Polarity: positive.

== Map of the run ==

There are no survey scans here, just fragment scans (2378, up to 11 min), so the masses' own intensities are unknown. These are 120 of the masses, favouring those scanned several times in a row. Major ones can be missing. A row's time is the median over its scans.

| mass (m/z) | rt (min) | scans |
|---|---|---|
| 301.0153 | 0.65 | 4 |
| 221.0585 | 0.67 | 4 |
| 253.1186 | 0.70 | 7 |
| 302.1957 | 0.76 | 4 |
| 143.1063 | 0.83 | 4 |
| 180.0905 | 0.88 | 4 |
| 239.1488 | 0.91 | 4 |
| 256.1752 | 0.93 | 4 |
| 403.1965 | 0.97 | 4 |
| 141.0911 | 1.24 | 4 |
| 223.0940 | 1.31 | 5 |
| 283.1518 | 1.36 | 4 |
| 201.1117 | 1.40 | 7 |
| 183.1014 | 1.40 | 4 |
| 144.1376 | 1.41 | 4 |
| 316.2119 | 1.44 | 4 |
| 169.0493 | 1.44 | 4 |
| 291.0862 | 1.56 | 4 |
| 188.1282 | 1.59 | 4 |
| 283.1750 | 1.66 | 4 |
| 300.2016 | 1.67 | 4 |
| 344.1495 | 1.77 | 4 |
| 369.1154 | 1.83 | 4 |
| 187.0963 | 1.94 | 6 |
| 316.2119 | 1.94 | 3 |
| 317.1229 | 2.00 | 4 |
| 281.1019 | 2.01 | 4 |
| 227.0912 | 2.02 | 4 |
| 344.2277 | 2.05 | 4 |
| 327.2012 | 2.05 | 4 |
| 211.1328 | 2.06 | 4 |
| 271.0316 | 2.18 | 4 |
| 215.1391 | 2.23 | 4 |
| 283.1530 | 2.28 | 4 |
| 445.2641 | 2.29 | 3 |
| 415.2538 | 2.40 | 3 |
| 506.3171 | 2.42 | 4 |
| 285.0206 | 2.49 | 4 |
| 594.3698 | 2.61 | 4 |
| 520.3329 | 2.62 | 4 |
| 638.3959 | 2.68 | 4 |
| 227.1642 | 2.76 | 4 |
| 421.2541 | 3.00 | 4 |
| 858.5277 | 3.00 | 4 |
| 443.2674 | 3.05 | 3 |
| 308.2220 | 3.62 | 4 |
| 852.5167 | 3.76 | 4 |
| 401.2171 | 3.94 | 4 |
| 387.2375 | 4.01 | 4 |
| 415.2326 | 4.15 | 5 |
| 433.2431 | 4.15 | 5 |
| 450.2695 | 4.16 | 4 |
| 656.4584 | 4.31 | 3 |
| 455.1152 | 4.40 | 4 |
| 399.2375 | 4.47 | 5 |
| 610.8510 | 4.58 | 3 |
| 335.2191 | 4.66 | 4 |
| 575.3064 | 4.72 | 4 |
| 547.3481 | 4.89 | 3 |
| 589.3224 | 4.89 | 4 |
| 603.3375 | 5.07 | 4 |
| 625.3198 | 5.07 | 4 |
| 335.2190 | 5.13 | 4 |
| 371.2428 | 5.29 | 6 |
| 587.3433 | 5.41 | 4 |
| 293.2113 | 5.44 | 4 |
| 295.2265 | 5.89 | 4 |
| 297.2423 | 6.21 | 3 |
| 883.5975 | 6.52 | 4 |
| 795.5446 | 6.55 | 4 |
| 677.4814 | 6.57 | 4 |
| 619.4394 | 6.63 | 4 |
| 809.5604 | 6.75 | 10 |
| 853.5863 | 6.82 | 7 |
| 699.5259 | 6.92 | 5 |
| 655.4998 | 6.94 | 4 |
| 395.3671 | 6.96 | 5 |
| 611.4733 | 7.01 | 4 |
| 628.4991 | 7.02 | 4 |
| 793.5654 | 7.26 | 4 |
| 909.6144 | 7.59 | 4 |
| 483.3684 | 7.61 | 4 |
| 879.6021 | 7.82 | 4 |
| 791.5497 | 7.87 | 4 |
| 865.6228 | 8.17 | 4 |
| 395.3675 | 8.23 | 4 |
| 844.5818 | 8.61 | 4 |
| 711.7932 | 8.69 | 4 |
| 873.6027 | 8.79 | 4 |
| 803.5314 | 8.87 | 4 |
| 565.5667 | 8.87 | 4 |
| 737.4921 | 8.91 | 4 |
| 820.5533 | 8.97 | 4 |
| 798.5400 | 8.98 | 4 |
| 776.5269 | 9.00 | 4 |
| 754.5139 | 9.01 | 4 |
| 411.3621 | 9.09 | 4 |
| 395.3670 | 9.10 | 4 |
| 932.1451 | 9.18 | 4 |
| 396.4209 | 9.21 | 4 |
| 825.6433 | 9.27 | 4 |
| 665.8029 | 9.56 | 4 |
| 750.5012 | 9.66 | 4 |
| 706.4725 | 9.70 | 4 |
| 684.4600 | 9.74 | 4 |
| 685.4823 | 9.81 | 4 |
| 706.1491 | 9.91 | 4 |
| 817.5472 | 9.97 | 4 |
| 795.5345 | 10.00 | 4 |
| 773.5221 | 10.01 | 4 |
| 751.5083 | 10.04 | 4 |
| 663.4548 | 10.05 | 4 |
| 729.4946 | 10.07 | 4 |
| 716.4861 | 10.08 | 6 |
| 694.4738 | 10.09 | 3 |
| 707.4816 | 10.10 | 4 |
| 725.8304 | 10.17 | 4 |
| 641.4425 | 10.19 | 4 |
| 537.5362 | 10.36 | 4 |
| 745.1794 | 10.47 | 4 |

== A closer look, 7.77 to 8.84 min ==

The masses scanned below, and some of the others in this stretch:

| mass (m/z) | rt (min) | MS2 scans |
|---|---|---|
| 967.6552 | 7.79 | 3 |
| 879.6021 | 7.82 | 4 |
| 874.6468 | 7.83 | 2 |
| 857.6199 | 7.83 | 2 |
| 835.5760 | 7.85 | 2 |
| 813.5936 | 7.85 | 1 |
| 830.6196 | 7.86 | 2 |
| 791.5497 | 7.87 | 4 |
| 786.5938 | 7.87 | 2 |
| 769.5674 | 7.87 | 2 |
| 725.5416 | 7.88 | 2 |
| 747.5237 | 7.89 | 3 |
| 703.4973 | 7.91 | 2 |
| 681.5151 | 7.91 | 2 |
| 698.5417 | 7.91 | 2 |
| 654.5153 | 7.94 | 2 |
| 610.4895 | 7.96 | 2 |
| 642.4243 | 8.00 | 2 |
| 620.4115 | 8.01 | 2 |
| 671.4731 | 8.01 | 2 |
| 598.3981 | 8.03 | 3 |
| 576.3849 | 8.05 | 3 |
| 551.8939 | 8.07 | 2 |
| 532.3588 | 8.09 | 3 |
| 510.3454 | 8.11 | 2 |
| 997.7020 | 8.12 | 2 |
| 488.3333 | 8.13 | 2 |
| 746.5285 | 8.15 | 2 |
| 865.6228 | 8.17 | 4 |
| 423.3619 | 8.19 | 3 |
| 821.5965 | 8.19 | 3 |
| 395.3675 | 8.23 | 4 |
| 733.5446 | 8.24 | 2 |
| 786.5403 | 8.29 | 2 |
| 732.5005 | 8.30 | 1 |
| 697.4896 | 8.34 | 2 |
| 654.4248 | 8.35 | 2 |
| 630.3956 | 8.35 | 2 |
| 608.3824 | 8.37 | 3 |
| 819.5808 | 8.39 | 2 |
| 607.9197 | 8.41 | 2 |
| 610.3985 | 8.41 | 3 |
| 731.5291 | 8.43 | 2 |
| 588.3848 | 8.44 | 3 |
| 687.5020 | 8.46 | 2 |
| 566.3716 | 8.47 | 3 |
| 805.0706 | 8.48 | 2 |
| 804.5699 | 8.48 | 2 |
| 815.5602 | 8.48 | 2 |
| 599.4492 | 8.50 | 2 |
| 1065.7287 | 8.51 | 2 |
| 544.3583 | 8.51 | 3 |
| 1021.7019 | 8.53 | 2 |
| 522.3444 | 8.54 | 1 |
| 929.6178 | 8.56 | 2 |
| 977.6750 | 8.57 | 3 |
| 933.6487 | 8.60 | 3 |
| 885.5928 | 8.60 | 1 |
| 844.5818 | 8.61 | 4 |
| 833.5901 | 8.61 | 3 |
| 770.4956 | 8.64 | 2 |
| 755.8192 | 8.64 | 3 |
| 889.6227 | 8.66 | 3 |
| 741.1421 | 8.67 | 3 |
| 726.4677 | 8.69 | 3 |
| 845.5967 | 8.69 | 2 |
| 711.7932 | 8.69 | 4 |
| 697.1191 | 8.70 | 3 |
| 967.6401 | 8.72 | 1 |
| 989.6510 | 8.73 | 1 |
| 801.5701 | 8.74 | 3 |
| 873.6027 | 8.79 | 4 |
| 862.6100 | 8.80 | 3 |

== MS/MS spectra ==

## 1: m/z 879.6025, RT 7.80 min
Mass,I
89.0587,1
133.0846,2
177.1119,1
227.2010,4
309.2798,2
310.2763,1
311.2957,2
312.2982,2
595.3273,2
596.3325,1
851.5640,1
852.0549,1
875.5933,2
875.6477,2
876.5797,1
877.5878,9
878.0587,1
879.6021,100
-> Best ion formula, uncertain: C44H88NaO15+. This ion alone may not settle the call.

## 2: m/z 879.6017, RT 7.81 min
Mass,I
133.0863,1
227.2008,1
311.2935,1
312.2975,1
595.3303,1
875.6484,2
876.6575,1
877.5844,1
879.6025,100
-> Best ion formula, uncertain: C44H88NaO15+. This ion alone may not settle the call.

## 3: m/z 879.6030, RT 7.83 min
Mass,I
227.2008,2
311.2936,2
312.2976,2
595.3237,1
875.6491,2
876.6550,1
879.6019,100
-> Best ion formula, uncertain: C44H88NaO15+. This ion alone may not settle the call.

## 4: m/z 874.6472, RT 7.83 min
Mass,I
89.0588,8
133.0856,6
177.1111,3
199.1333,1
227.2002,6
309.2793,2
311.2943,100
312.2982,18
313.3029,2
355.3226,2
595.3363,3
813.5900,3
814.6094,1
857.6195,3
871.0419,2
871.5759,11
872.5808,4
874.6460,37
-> Best ion formula, uncertain: C44H92NO15+.
Candidates for C44H88O15 [M+NH4]+, with the chance of each: CCCCCCCCCCCCCCCCCC(=O)OCCOCCOCCOCCOCCOCCOCCOCCOCCOCCOCCOCCOCCO (in silico) 19%; none of these 81%
Peak formulas, by exact mass: 874.6460 C44H92NO15+ precursor; 311.2943 C20H39O2+; 227.2002 C14H27O2+; 89.0588 C4H9O2+

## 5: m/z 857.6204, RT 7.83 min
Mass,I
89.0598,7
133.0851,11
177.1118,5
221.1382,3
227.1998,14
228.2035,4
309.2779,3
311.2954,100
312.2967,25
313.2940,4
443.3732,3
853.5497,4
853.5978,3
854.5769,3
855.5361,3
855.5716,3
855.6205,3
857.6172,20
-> Best ion formula, uncertain: C44H89O15+. This scan alone may not settle the call.

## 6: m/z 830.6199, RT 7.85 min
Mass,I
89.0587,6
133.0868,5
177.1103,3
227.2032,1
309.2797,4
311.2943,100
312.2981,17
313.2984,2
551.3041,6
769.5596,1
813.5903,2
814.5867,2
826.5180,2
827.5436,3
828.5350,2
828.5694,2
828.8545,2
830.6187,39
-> Tentatively CCCCCCCCCCCCCCCCCC(=O)OCCOCCOCCOCCOCCOCCOCCOCCOCCOCCOCCOCCO or a related isomer (C42H84O14, [M+NH4]+). This scan alone may not settle the call.
Peak formulas, by exact mass: 830.6187 C42H88NO14+ precursor; 311.2943 C20H39O2+; 89.0587 C4H9O2+

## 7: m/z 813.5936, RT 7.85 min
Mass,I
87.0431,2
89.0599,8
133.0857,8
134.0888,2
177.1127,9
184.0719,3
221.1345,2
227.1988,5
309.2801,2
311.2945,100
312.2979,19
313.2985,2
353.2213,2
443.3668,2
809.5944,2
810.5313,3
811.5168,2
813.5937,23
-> Comes out with scan 6, and together they fit one molecule, C42H84O14, as [M+NH4]+ there and [M+H]+ here. Tentatively CCCCCCCCCCCCCCCCCC(=O)OCCOCCOCCOCCOCCOCCOCCOCCOCCOCCOCCOCCO or a related isomer (C42H84O14, [M+H]+).
Peak formulas, by exact mass: 813.5937 C42H85O14+ precursor; 311.2945 C20H39O2+; 89.0599 C4H9O2+

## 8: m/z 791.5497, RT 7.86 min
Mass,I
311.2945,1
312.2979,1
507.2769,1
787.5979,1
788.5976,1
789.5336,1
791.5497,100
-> Ion formula C40H80NaO13+; adduct and structure open. This ion alone may not settle the call.

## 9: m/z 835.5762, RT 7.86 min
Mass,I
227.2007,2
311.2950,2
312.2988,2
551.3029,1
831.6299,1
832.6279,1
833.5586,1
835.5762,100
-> Appears at about the same time as scan 6, and together they fit one molecule, C42H84O14, as [M+NH4]+ there and [M+Na]+ here. The ion is then C42H84NaO14+.
Peak formulas, by exact mass: 835.5762 C42H84NaO14+ precursor; 551.3029 C24H48NaO12+; 311.2950 C20H39O2+; 227.2007 C14H27O2+

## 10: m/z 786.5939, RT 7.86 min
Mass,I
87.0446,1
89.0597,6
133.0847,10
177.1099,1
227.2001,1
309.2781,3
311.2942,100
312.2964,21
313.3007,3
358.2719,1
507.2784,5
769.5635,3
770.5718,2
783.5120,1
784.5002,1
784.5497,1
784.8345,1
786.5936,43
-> Tentatively CCCCCCCCCCCCCCCCCC(=O)OCCOCCOCCOCCOCCOCCOCCOCCOCCOCCOCCO or a related isomer (C40H80O13, [M+NH4]+).
Peak formulas, by exact mass: 786.5936 C40H84NO13+ precursor; 311.2942 C20H39O2+; 89.0597 C4H9O2+

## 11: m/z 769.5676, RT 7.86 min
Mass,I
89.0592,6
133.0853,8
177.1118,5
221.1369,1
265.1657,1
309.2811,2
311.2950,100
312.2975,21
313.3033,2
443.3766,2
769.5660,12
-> Appears at about the same time as scan 10, and together they fit one molecule, C40H80O13, as [M+NH4]+ there and [M+H]+ here. Tentatively CCCCCCCCCCCCCCCCCC(=O)OCCOCCOCCOCCOCCOCCOCCOCCOCCOCCOCCO or a related isomer (C40H80O13, [M+H]+).
Peak formulas, by exact mass: 311.2950 C20H39O2+; 89.0592 C4H9O2+

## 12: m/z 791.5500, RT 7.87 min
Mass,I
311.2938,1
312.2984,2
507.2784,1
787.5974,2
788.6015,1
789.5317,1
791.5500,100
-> Elutes with scan 10, and the two masses fit one molecule, C40H80O13, as [M+NH4]+ there and [M+Na]+ here. The ion is then C40H80NaO13+.

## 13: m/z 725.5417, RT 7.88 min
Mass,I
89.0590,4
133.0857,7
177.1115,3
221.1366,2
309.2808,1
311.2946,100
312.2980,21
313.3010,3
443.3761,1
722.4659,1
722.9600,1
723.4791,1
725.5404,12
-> Tentatively CCCCCCCCCCCCCCCCCC(=O)OCCOCCOCCOCCOCCOCCOCCOCCOCCOCCO or a related isomer (C38H76O12, [M+H]+).
Peak formulas, by exact mass: 725.5404 C38H77O12+ precursor; 311.2946 C20H39O2+

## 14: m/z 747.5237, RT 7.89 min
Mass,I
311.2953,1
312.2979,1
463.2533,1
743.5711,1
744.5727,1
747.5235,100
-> Appears at about the same time as scan 13, and the two masses fit one molecule, C38H76O12, as [M+H]+ there and [M+Na]+ here. That would make the ion C38H76NaO12+.

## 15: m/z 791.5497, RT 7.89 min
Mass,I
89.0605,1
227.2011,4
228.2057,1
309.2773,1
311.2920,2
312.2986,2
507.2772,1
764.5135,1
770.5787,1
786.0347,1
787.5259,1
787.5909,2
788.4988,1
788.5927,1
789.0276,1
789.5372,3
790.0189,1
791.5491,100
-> Comes out with scan 10, and together they fit one molecule, C40H80O13, as [M+NH4]+ there and [M+Na]+ here. The ion is then C40H80NaO13+.

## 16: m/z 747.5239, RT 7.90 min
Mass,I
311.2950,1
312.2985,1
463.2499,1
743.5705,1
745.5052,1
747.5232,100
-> Appears at about the same time as scan 13, and together they fit one molecule, C38H76O12, as [M+H]+ there and [M+Na]+ here. Tentatively CCCCCCCCCCCCCCCCCC(=O)OCCOCCOCCOCCOCCOCCOCCOCCOCCOCCO or a related isomer (C38H76O12, [M+Na]+).

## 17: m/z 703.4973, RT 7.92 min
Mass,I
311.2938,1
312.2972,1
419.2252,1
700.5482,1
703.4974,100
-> Tentatively CCCCCCCCCCCCCCCCCC(=O)OCCOCCOCCOCCOCCOCCOCCOCCOCCO or a related isomer (C36H72O11, [M+Na]+).
Peak formulas, by exact mass: 703.4974 C36H72NaO11+ precursor; 419.2252 C18H36NaO9+; 311.2938 C20H39O2+

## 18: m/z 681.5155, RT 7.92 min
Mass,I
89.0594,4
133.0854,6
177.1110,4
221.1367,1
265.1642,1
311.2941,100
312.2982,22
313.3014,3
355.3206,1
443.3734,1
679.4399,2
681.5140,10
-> Comes out with scan 17, and together they fit one molecule, C36H72O11, as [M+Na]+ there and [M+H]+ here. Tentatively CCCCCCCCCCCCCCCCCC(=O)OCCOCCOCCOCCOCCOCCOCCOCCOCCO or a related isomer (C36H72O11, [M+H]+).
Peak formulas, by exact mass: 681.5140 C36H73O11+ precursor; 311.2941 C20H39O2+

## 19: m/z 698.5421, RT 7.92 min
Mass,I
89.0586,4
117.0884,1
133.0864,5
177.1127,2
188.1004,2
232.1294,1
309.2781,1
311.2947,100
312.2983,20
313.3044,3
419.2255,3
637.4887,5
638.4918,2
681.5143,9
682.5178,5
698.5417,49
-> Comes out with scan 17, and together they fit one molecule, C36H72O11, as [M+Na]+ there and [M+NH4]+ here. Likely CCCCCCCCCCCCCCCCCC(=O)OCCOCCOCCOCCOCCOCCOCCOCCOCCO or a close isomer (C36H72O11, [M+NH4]+).
Peak formulas, by exact mass: 698.5417 C36H76NO11+ precursor; 681.5143 C36H73O11+ (loss of NH3); 637.4887 C34H69O10+ (loss of C2H7NO); 311.2947 C20H39O2+

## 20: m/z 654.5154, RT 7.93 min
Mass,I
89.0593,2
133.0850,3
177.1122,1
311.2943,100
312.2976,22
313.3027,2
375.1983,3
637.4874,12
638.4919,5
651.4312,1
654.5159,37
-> Likely CCCCCCCCCCCCCCCCCC(=O)OCCOCCOCCOCCOCCOCCOCCOCCO or a close isomer (C34H68O10, [M+NH4]+).
Peak formulas, by exact mass: 654.5159 C34H72NO10+ precursor; 637.4874 C34H69O10+ (loss of NH3); 311.2943 C20H39O2+

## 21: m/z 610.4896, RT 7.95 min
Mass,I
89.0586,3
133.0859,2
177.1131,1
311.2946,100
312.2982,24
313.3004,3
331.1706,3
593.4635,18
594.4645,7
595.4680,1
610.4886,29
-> Tentatively CCCCCCCCCCCCCCCCCC(=O)OCCOCCOCCOCCOCCOCCOCCO or a related isomer (C32H64O9, [M+NH4]+). Class: Fatty Acyls.
Peak formulas, by exact mass: 610.4886 C32H68NO9+ precursor; 593.4635 C32H65O9+ (loss of NH3); 311.2946 C20H39O2+

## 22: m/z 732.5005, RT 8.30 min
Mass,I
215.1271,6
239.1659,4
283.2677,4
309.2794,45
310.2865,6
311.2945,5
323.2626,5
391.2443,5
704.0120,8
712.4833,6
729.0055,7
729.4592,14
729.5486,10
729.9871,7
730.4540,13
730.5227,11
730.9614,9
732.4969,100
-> No confident formula. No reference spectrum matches.

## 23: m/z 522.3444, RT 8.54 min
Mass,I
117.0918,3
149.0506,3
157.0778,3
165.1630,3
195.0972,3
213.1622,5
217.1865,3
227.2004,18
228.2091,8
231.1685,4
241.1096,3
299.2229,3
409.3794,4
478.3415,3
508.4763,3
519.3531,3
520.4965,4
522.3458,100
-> Fragments with one fitting formula: 165.1630 C12H21+. No confident formula. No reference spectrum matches.

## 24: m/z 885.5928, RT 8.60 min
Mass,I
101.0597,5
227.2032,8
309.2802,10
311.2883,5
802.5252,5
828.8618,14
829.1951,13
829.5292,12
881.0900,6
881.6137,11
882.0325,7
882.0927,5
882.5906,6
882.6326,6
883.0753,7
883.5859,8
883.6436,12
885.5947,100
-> Mass differences fit C4H8 to 829.5292. Fragments with one fitting formula: 101.0597 C5H9O2+. No confident formula. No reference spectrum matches.

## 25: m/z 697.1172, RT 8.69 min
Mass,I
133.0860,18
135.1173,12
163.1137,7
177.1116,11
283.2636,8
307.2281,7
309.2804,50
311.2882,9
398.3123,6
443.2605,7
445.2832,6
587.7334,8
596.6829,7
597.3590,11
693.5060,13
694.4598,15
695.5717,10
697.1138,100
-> No confident formula. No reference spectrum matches.

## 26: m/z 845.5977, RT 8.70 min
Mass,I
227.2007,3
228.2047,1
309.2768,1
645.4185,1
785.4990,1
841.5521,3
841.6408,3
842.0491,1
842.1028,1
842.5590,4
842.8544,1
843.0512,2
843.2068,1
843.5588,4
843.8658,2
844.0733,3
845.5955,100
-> Best ion formula, uncertain: C44H86NaO13+. This scan alone may not settle the call.

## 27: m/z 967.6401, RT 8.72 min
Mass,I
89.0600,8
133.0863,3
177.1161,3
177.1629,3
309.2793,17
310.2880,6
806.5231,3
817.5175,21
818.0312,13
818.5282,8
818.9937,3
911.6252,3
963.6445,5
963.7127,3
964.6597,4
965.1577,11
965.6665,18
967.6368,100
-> Fragments with one fitting formula: 89.0600 C4H9O2+. Possible markers: 89.0600 (polyethylene glycol unit). No confident formula. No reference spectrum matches.

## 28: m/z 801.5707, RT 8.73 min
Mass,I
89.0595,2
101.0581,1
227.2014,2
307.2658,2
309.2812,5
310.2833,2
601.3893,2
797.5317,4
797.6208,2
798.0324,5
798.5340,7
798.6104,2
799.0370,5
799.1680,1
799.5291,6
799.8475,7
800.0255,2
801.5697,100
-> Best ion formula, uncertain: C42H82NaO12+. This scan alone may not settle the call.

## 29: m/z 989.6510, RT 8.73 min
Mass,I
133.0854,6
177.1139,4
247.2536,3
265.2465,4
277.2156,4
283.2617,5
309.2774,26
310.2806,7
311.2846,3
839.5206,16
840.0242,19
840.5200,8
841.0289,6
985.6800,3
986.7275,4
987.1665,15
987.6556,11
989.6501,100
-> No confident formula. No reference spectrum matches.

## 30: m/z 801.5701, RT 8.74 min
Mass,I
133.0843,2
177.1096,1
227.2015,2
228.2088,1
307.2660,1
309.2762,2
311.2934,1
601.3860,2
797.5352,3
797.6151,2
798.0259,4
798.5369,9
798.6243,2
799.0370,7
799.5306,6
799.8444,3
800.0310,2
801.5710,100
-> Best ion formula, uncertain: C42H82NaO12+. This scan alone may not settle the call.

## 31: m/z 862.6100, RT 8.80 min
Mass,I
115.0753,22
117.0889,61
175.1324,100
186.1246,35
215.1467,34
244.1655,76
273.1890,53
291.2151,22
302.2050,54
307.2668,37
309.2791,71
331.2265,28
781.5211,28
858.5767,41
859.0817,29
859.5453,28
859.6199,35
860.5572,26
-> Fragments with one fitting formula: 115.0753 C6H11O2+. No confident formula. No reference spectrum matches.

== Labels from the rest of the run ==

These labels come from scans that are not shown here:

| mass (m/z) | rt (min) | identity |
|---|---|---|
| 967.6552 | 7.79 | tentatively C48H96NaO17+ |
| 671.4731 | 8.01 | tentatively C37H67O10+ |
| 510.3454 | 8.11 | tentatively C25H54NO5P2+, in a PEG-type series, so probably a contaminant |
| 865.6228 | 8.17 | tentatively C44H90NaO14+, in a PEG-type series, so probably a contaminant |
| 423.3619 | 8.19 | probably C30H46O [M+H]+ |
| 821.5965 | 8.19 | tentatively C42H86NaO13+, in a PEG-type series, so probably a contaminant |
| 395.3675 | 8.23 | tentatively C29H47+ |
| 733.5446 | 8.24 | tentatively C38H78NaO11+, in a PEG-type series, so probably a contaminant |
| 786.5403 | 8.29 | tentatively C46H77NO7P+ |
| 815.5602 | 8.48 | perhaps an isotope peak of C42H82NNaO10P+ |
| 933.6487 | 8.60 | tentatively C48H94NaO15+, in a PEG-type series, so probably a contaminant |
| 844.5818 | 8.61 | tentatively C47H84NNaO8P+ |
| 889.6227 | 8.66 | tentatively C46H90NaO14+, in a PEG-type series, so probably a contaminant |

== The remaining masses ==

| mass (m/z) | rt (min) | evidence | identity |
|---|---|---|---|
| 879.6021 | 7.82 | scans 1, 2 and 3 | tentatively C44H88NaO15+ |
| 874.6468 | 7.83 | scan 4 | tentatively C44H92NO15+, in a PEG-type series, so probably a contaminant |
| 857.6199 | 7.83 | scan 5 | tentatively C44H89O15+ |
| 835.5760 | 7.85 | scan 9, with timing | probably [M+Na]+ of the molecule that gives 813.5936 (C42H84O14), usually a lab contaminant |
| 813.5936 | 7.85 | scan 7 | tentatively CCCCCCCCCCCCCCCCCC(=O)OCCOCCOCCOCCOCCOCCOCCOCCOCCOCCOCCOCCO or an isomer, C42H84O14 [M+H]+, usually a lab contaminant |
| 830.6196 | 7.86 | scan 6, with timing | probably [M+NH4]+ of the molecule that gives 813.5936 (C42H84O14), usually a lab contaminant |
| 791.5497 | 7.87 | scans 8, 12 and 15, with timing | probably [M+Na]+ of the molecule that gives 769.5674 (C40H80O13), usually a lab contaminant |
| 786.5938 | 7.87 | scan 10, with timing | probably [M+NH4]+ of the molecule that gives 769.5674 (C40H80O13), usually a lab contaminant |
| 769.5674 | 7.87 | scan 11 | tentatively CCCCCCCCCCCCCCCCCC(=O)OCCOCCOCCOCCOCCOCCOCCOCCOCCOCCOCCO or an isomer, C40H80O13 [M+H]+, usually a lab contaminant |
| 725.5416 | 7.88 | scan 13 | tentatively CCCCCCCCCCCCCCCCCC(=O)OCCOCCOCCOCCOCCOCCOCCOCCOCCOCCO or an isomer, C38H76O12 [M+H]+, usually a lab contaminant |
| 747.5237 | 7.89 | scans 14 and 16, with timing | probably [M+Na]+ of the molecule that gives 725.5416 (C38H76O12), usually a lab contaminant |
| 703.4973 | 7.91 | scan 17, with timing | probably [M+Na]+ of the molecule that gives 698.5417 (C36H72O11), usually a lab contaminant |
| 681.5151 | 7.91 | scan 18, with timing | probably [M+H]+ of the molecule that gives 698.5417 (C36H72O11), usually a lab contaminant |
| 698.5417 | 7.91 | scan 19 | likely CCCCCCCCCCCCCCCCCC(=O)OCCOCCOCCOCCOCCOCCOCCOCCOCCO or an isomer, C36H72O11 [M+NH4]+, usually a lab contaminant |
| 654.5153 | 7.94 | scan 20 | likely CCCCCCCCCCCCCCCCCC(=O)OCCOCCOCCOCCOCCOCCOCCOCCO or an isomer, C34H68O10 [M+NH4]+, usually a lab contaminant |
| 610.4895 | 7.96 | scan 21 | tentatively CCCCCCCCCCCCCCCCCC(=O)OCCOCCOCCOCCOCCOCCOCCO or an isomer, C32H64O9 [M+NH4]+, usually a lab contaminant |
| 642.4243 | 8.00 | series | probably a PEG-type polymer or detergent, one of a series 44.026 Da apart in neutral mass |
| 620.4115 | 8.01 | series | probably a PEG-type polymer or detergent, one of a series 44.026 Da apart in neutral mass |
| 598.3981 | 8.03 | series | probably a PEG-type polymer or detergent, one of a series 44.026 Da apart in neutral mass |
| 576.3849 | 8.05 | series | probably a PEG-type polymer or detergent, one of a series 44.026 Da apart in neutral mass |
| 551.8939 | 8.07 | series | probably a PEG-type polymer or detergent, one of a series 44.026 Da apart in neutral mass |
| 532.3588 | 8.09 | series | probably a PEG-type polymer or detergent, one of a series 44.026 Da apart in neutral mass |
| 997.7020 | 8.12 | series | probably a PEG-type polymer or detergent, one of a series 44.026 Da apart in neutral mass |
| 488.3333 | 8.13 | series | probably a PEG-type polymer or detergent, one of a series 44.026 Da apart in neutral mass |
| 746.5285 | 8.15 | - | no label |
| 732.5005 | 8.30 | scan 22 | no label |
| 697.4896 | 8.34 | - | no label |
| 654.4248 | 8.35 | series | probably a PEG-type polymer or detergent, one of a series 44.026 Da apart in neutral mass |
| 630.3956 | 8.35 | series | probably a PEG-type polymer or detergent, one of a series 44.026 Da apart in neutral mass |
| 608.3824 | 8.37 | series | probably a PEG-type polymer or detergent, one of a series 44.026 Da apart in neutral mass |
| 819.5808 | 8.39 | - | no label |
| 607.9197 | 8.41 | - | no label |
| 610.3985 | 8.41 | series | probably a PEG-type polymer or detergent, one of a series 44.026 Da apart in neutral mass |
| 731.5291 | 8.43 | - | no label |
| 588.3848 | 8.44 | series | probably a PEG-type polymer or detergent, one of a series 44.026 Da apart in neutral mass |
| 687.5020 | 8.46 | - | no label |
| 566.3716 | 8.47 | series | probably a PEG-type polymer or detergent, one of a series 44.026 Da apart in neutral mass |
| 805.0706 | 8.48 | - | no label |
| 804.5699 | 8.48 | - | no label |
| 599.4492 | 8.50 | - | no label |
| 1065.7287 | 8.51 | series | probably a PEG-type polymer or detergent, one of a series 44.026 Da apart in neutral mass |
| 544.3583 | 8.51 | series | probably a PEG-type polymer or detergent, one of a series 44.026 Da apart in neutral mass |
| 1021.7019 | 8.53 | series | probably a PEG-type polymer or detergent, one of a series 44.026 Da apart in neutral mass |
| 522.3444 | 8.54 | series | probably a PEG-type polymer or detergent, one of a series 44.026 Da apart in neutral mass |
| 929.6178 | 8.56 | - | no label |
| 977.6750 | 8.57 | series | probably a PEG-type polymer or detergent, one of a series 44.026 Da apart in neutral mass |
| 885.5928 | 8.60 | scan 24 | no label |
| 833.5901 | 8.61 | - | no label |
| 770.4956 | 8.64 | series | probably a PEG-type polymer or detergent, one of a series 44.026 Da apart in neutral mass |
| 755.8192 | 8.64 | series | probably a PEG-type polymer or detergent, one of a series 44.026 Da apart in neutral mass |
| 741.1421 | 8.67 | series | probably a PEG-type polymer or detergent, one of a series 44.026 Da apart in neutral mass |
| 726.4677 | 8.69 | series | probably a PEG-type polymer or detergent, one of a series 44.026 Da apart in neutral mass |
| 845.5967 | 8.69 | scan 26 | tentatively C44H86NaO13+, in a PEG-type series, so probably a contaminant |
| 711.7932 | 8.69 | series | probably a PEG-type polymer or detergent, one of a series 44.026 Da apart in neutral mass |
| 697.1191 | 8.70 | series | probably a PEG-type polymer or detergent, one of a series 44.026 Da apart in neutral mass |
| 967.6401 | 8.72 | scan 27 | no label |
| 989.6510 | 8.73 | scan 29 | no label |
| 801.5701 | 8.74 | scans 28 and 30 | tentatively C42H82NaO12+, in a PEG-type series, so probably a contaminant |
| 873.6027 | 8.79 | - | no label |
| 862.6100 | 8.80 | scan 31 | no label |

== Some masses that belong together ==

- At 7.85 min, 3 masses probably come from one molecule, tentatively CCCCCCCCCCCCCCCCCC(=O)OCCOCCOCCOCCOCCOCCOCCOCCOCCOCCOCCOCCO or an isomer (C42H84O14), usually a lab contaminant: 813.5936 [M+H]+, 835.5760 [M+Na]+ and 830.6196 [M+NH4]+.
- At 7.87 min, 3 masses probably come from one molecule, tentatively CCCCCCCCCCCCCCCCCC(=O)OCCOCCOCCOCCOCCOCCOCCOCCOCCOCCOCCO or an isomer (C40H80O13), usually a lab contaminant: 769.5674 [M+H]+, 791.5497 [M+Na]+ and 786.5938 [M+NH4]+.
- At 7.88 min, 2 masses probably come from one molecule, tentatively CCCCCCCCCCCCCCCCCC(=O)OCCOCCOCCOCCOCCOCCOCCOCCOCCOCCO or an isomer (C38H76O12), usually a lab contaminant: 725.5416 [M+H]+ and 747.5237 [M+Na]+.
- At 7.91 min, 3 masses probably come from one molecule, likely CCCCCCCCCCCCCCCCCC(=O)OCCOCCOCCOCCOCCOCCOCCOCCOCCO or an isomer (C36H72O11), usually a lab contaminant: 698.5417 [M+NH4]+, 681.5151 [M+H]+ and 703.4973 [M+Na]+.